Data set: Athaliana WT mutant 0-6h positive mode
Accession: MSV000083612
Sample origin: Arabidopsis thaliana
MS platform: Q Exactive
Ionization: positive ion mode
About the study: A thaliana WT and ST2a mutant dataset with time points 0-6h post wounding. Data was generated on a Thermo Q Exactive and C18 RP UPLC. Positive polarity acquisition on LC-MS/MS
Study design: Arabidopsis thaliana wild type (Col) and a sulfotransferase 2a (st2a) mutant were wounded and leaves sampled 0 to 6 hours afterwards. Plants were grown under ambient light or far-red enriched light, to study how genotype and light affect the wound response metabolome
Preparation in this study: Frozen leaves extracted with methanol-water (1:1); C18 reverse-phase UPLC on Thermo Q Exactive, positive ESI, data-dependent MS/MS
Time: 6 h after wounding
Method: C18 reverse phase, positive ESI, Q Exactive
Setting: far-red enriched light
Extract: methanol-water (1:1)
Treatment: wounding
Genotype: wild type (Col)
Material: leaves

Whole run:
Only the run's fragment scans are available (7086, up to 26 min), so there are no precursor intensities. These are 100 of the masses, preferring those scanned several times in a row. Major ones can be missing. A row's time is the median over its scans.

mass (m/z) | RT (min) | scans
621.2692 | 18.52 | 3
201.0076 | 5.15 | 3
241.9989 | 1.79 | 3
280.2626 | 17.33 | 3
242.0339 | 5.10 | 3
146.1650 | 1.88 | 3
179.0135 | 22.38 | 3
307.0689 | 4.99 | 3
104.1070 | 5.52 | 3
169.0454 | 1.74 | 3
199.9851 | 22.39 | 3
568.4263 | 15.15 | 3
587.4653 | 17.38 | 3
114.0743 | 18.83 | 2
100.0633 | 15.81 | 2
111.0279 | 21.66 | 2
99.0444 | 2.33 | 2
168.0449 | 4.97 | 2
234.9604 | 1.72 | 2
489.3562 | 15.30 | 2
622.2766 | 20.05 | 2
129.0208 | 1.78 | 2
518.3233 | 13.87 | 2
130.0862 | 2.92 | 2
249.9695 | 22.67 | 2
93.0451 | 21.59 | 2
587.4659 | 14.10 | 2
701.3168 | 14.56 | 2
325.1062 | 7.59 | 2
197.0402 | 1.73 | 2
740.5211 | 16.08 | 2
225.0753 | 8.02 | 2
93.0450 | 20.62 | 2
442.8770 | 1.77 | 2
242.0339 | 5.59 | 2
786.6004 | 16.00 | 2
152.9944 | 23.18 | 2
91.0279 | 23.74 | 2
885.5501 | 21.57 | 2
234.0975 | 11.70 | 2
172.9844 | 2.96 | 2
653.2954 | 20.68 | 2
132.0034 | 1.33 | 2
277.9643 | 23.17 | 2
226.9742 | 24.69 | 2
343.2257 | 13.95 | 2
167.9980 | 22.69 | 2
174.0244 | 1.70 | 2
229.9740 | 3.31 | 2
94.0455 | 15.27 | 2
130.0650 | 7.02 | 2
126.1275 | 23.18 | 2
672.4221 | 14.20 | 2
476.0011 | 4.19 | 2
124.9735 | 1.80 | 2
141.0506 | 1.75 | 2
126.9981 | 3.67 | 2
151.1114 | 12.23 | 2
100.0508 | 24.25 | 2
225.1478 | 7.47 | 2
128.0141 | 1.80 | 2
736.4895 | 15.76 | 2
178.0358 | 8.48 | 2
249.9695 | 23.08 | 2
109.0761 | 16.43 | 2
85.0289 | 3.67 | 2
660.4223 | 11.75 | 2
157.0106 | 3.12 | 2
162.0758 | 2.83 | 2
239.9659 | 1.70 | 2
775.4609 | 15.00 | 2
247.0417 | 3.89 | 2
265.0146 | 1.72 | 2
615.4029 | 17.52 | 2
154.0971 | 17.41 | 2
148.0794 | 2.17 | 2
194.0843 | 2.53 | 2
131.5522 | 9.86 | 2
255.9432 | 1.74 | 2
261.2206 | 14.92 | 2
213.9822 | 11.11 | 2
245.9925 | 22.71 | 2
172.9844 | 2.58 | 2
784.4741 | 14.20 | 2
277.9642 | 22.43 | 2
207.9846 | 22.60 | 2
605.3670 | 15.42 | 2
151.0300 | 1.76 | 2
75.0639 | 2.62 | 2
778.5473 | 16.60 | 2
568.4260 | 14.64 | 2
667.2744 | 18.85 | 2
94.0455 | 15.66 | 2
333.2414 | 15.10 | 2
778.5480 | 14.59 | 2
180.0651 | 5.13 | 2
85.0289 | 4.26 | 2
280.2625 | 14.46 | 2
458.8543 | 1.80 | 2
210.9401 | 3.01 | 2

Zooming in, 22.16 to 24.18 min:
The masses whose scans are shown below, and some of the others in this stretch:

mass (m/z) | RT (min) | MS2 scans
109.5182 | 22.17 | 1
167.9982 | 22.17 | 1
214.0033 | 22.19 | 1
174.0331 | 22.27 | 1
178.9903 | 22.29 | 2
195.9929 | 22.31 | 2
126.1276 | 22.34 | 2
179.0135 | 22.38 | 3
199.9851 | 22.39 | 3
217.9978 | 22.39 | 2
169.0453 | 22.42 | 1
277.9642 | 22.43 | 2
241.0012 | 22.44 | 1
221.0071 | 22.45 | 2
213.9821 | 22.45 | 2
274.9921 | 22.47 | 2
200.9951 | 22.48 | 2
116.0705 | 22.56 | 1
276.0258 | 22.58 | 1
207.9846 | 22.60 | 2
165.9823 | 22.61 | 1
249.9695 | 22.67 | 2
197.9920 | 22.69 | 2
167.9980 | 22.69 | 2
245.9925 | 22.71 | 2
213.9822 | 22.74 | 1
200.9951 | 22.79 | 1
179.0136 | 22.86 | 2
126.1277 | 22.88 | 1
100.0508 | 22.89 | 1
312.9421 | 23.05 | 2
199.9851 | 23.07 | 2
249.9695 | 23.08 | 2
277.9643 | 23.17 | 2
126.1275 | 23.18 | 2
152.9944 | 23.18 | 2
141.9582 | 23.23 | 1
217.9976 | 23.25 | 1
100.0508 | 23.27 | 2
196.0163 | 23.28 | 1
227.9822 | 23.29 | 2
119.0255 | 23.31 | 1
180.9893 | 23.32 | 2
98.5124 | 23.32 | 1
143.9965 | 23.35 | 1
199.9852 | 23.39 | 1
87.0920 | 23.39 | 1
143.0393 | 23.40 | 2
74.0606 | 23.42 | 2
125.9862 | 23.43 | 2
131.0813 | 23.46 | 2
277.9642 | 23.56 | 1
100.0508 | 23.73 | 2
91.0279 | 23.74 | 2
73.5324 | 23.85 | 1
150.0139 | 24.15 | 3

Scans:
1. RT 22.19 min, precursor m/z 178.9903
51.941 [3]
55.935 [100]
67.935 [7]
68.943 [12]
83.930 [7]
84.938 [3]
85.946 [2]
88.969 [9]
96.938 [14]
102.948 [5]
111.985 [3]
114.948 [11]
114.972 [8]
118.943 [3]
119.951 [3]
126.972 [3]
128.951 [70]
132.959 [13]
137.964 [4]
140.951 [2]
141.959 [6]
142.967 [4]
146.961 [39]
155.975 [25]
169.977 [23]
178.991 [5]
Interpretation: Likely inorganic or metal-containing ion.

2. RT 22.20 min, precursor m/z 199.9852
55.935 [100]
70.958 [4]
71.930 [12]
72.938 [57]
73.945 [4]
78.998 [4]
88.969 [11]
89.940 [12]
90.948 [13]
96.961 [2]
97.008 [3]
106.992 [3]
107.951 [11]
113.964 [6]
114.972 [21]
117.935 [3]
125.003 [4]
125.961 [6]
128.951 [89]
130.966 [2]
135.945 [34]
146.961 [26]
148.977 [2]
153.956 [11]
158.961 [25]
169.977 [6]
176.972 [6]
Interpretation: Likely inorganic or metal-containing ion.

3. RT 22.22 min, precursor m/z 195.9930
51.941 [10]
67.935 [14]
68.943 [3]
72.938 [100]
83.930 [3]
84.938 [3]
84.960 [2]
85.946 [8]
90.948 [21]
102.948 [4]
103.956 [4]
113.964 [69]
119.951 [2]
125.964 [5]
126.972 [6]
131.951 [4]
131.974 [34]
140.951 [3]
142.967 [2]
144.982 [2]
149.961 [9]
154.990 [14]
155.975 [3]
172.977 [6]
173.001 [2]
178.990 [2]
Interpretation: Likely inorganic or metal-containing ion.

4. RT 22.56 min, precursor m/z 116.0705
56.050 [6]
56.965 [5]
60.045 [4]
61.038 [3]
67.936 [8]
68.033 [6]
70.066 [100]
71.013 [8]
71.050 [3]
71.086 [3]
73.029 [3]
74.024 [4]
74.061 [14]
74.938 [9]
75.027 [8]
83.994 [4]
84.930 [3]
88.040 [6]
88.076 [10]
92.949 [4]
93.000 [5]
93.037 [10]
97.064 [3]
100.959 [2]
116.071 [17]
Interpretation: [M+H]+ of C5H9NO2; a weak lead is Proline, O=C(O)C1CCCN1 or something close to it.
Peaks: m/z 116.071 precursor; m/z 88.076 C4H10NO+ (loss of CO); m/z 88.040 C3H6NO2+ (loss of C2H4); m/z 74.061 C3H8NO+ (loss of C2H2O); m/z 71.013 C3H3O2+ (loss of C2H7N); m/z 70.066 C4H8N+ (loss of CH2O2); m/z 56.050 C3H6N+ (loss of C2H4O2)
Chance of each structure for C5H9NO2 [M+H]+: 34% Proline, O=C(O)C1CCCN1; 66% none of these

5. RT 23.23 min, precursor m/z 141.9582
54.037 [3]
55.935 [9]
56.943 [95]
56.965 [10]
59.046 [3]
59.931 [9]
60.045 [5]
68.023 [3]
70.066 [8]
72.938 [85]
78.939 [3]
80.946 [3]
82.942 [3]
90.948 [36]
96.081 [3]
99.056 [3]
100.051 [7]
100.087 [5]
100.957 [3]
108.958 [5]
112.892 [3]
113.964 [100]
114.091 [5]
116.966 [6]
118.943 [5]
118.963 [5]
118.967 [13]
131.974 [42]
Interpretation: Likely inorganic or metal-containing ion.

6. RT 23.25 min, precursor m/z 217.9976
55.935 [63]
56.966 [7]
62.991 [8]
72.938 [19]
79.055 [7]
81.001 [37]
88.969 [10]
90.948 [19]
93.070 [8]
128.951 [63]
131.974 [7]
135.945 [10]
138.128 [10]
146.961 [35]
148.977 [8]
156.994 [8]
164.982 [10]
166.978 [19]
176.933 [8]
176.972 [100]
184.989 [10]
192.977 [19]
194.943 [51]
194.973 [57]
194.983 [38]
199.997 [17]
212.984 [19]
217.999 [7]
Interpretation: Likely inorganic or metal-containing ion.

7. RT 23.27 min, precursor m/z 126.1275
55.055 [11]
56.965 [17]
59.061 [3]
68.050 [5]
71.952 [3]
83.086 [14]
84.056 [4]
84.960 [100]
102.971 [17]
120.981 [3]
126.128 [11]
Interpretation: The ion is C8H16N+. Some main peaks are unassigned, so the spectrum may be mixed.

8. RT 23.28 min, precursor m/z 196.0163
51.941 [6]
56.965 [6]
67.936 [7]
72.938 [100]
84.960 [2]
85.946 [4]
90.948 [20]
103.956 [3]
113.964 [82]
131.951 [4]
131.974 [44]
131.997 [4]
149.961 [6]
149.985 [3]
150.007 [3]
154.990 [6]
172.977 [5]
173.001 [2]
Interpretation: Likely inorganic or metal-containing ion.

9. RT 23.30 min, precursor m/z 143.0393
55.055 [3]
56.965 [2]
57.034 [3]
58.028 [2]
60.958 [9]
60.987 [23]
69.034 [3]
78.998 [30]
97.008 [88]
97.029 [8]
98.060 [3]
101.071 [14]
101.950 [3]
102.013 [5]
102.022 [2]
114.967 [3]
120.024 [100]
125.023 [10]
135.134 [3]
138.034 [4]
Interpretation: Unknown.

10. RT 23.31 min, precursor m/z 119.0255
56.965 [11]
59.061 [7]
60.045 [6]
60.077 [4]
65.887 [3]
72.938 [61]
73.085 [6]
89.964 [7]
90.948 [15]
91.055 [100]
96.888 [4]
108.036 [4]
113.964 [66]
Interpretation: Likely inorganic or metal-containing ion. This scan alone may not settle the call.

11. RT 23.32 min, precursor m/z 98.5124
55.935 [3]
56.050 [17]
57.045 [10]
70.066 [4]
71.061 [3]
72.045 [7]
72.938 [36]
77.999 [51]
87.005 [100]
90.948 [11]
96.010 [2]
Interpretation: Not annotated.

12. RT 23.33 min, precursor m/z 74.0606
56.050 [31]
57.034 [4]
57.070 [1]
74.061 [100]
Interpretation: Best ion formula, uncertain: C3H8NO+.
Peaks: m/z 74.061 precursor; m/z 57.034 C3H5O+ (loss of NH3); m/z 56.050 C3H6N+ (loss of H2O)
Chance of each structure for C3H7NO [M+H]+: 15% 2-aminoprop-2-en-1-ol, C=C(N)CO; 11% N-Methylacetamide, CNC(C)=O; 9% Propanamide, CCC(N)=O; 8% 3-aminoprop-2-en-1-ol, NC=CCO; 7% Aminoacetone, CC(=O)CN; 50% none of these

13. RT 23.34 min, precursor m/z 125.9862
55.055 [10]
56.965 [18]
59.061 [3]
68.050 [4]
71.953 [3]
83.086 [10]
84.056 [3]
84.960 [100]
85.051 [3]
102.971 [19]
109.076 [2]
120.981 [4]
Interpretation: Reads as calcium adduct ion (CaC3H4NO2+).

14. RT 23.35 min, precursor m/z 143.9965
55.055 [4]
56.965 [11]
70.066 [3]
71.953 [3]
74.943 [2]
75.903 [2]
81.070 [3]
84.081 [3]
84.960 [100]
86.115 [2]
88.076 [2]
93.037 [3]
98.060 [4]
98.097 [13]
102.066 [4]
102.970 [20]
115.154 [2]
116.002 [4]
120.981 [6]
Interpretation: Likely inorganic or metal-containing ion.

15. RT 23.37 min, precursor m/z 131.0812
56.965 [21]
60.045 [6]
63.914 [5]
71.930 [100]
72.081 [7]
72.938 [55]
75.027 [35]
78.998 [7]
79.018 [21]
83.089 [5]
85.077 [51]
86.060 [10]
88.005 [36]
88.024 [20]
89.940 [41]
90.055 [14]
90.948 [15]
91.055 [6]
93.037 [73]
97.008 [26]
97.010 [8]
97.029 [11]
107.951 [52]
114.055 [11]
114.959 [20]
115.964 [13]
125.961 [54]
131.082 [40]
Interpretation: Best ion formula, uncertain: C5H11N2O2+. Some main peaks are unassigned, so the spectrum may be mixed.

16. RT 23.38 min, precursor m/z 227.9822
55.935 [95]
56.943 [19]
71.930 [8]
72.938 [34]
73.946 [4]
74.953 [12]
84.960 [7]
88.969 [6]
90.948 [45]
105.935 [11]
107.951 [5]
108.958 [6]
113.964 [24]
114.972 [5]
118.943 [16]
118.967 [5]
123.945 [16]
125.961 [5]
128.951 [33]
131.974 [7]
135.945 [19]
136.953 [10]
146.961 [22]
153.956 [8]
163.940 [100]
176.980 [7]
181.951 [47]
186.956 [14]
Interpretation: Likely inorganic or metal-containing ion.

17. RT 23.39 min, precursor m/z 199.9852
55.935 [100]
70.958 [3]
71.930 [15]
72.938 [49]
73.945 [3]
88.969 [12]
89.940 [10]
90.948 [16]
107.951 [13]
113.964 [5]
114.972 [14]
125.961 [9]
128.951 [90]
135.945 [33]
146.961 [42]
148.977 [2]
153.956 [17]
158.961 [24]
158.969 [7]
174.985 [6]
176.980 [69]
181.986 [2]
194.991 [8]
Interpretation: Likely inorganic or metal-containing ion.

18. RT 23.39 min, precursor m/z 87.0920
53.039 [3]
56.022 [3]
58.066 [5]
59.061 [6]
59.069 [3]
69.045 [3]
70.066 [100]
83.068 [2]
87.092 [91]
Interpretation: Tentatively Piperazine, C1CNCCN1 (C4H10N2, [M+H]+).
Peaks: m/z 87.092 precursor; m/z 70.066 C4H8N+ (loss of NH3); m/z 59.061 C2H7N2+ (loss of C2H4); m/z 58.066 C3H8N+ (loss of CH3N)
Chance of each structure for C4H10N2 [M+H]+: 69% Piperazine, C1CNCCN1; 4% pyrrolidin-3-amine, NC1CCNC1; 27% none of these

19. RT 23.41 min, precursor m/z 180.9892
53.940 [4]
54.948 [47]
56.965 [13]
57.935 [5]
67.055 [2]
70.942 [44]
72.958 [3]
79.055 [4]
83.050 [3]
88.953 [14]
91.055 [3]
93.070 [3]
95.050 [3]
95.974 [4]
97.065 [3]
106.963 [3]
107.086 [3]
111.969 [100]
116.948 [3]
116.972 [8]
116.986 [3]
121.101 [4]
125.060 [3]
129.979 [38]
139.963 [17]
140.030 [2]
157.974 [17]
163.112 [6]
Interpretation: Likely inorganic or metal-containing ion. This scan alone may not settle the call.

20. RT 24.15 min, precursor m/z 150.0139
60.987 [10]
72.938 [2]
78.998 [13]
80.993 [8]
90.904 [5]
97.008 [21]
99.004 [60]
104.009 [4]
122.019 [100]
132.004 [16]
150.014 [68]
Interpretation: Mass differences fit H2O to 132.004, CO to 122.019.

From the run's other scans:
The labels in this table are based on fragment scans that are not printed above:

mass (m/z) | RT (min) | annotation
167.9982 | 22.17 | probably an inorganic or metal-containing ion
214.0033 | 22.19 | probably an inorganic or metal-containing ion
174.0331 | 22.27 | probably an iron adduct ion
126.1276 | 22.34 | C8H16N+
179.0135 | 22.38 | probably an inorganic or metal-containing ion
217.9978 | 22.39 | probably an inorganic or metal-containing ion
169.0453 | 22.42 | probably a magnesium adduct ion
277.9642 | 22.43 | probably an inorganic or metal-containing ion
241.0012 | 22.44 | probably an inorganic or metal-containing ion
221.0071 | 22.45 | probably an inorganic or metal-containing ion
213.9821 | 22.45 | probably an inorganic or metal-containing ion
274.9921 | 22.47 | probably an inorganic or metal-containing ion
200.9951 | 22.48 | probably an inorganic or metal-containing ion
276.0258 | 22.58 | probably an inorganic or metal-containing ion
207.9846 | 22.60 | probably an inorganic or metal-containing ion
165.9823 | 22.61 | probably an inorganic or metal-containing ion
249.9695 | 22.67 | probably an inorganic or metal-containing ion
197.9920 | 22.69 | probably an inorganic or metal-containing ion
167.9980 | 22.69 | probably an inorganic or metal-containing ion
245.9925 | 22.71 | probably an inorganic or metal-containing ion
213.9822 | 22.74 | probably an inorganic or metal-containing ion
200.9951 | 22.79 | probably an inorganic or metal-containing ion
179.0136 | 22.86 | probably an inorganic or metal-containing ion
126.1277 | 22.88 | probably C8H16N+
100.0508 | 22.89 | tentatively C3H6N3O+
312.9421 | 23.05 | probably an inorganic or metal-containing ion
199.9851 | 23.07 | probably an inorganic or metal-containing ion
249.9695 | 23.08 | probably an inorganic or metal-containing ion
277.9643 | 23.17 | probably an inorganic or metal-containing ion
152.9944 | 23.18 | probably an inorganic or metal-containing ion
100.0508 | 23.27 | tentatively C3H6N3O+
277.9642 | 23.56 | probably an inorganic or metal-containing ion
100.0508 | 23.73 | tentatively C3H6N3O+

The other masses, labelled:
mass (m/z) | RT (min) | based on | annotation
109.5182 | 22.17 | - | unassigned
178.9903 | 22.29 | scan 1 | probably an inorganic or metal-containing ion
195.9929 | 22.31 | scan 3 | probably an inorganic or metal-containing ion
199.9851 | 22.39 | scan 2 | probably an inorganic or metal-containing ion
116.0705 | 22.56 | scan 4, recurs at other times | tentatively Proline or an isomer, C5H9NO2 [M+H]+ (perhaps background, or a peak's tail)
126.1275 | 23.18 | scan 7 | probably C8H16N+ (the spectrum may be mixed)
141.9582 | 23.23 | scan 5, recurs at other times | probably an inorganic or metal-containing ion (perhaps background, or a peak's tail)
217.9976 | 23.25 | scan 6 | probably an inorganic or metal-containing ion
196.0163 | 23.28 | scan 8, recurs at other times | probably an inorganic or metal-containing ion (perhaps background, or a peak's tail)
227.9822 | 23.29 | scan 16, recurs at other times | probably an inorganic or metal-containing ion (perhaps background, or a peak's tail)
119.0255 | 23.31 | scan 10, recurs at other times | probably an inorganic or metal-containing ion (perhaps background, or a peak's tail)
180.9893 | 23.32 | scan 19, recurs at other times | probably an inorganic or metal-containing ion (perhaps background, or a peak's tail)
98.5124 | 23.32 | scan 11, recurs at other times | unassigned (perhaps background, or a peak's tail)
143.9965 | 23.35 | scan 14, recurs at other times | probably an inorganic or metal-containing ion (perhaps background, or a peak's tail)
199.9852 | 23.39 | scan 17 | probably an inorganic or metal-containing ion
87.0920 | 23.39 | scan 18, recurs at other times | tentatively Piperazine, C4H10N2 [M+H]+ (perhaps background, or a peak's tail)
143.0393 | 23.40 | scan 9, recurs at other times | unassigned (perhaps background, or a peak's tail)
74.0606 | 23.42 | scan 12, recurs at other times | tentatively C3H8NO+ (perhaps background, or a peak's tail)
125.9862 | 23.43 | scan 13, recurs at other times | probably a calcium adduct ion (perhaps background, or a peak's tail)
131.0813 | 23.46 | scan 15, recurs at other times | tentatively C5H11N2O2+ (the spectrum may be mixed) (perhaps background, or a peak's tail)
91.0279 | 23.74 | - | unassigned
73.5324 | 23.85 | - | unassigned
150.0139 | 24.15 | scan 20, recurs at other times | unassigned (perhaps background, or a peak's tail)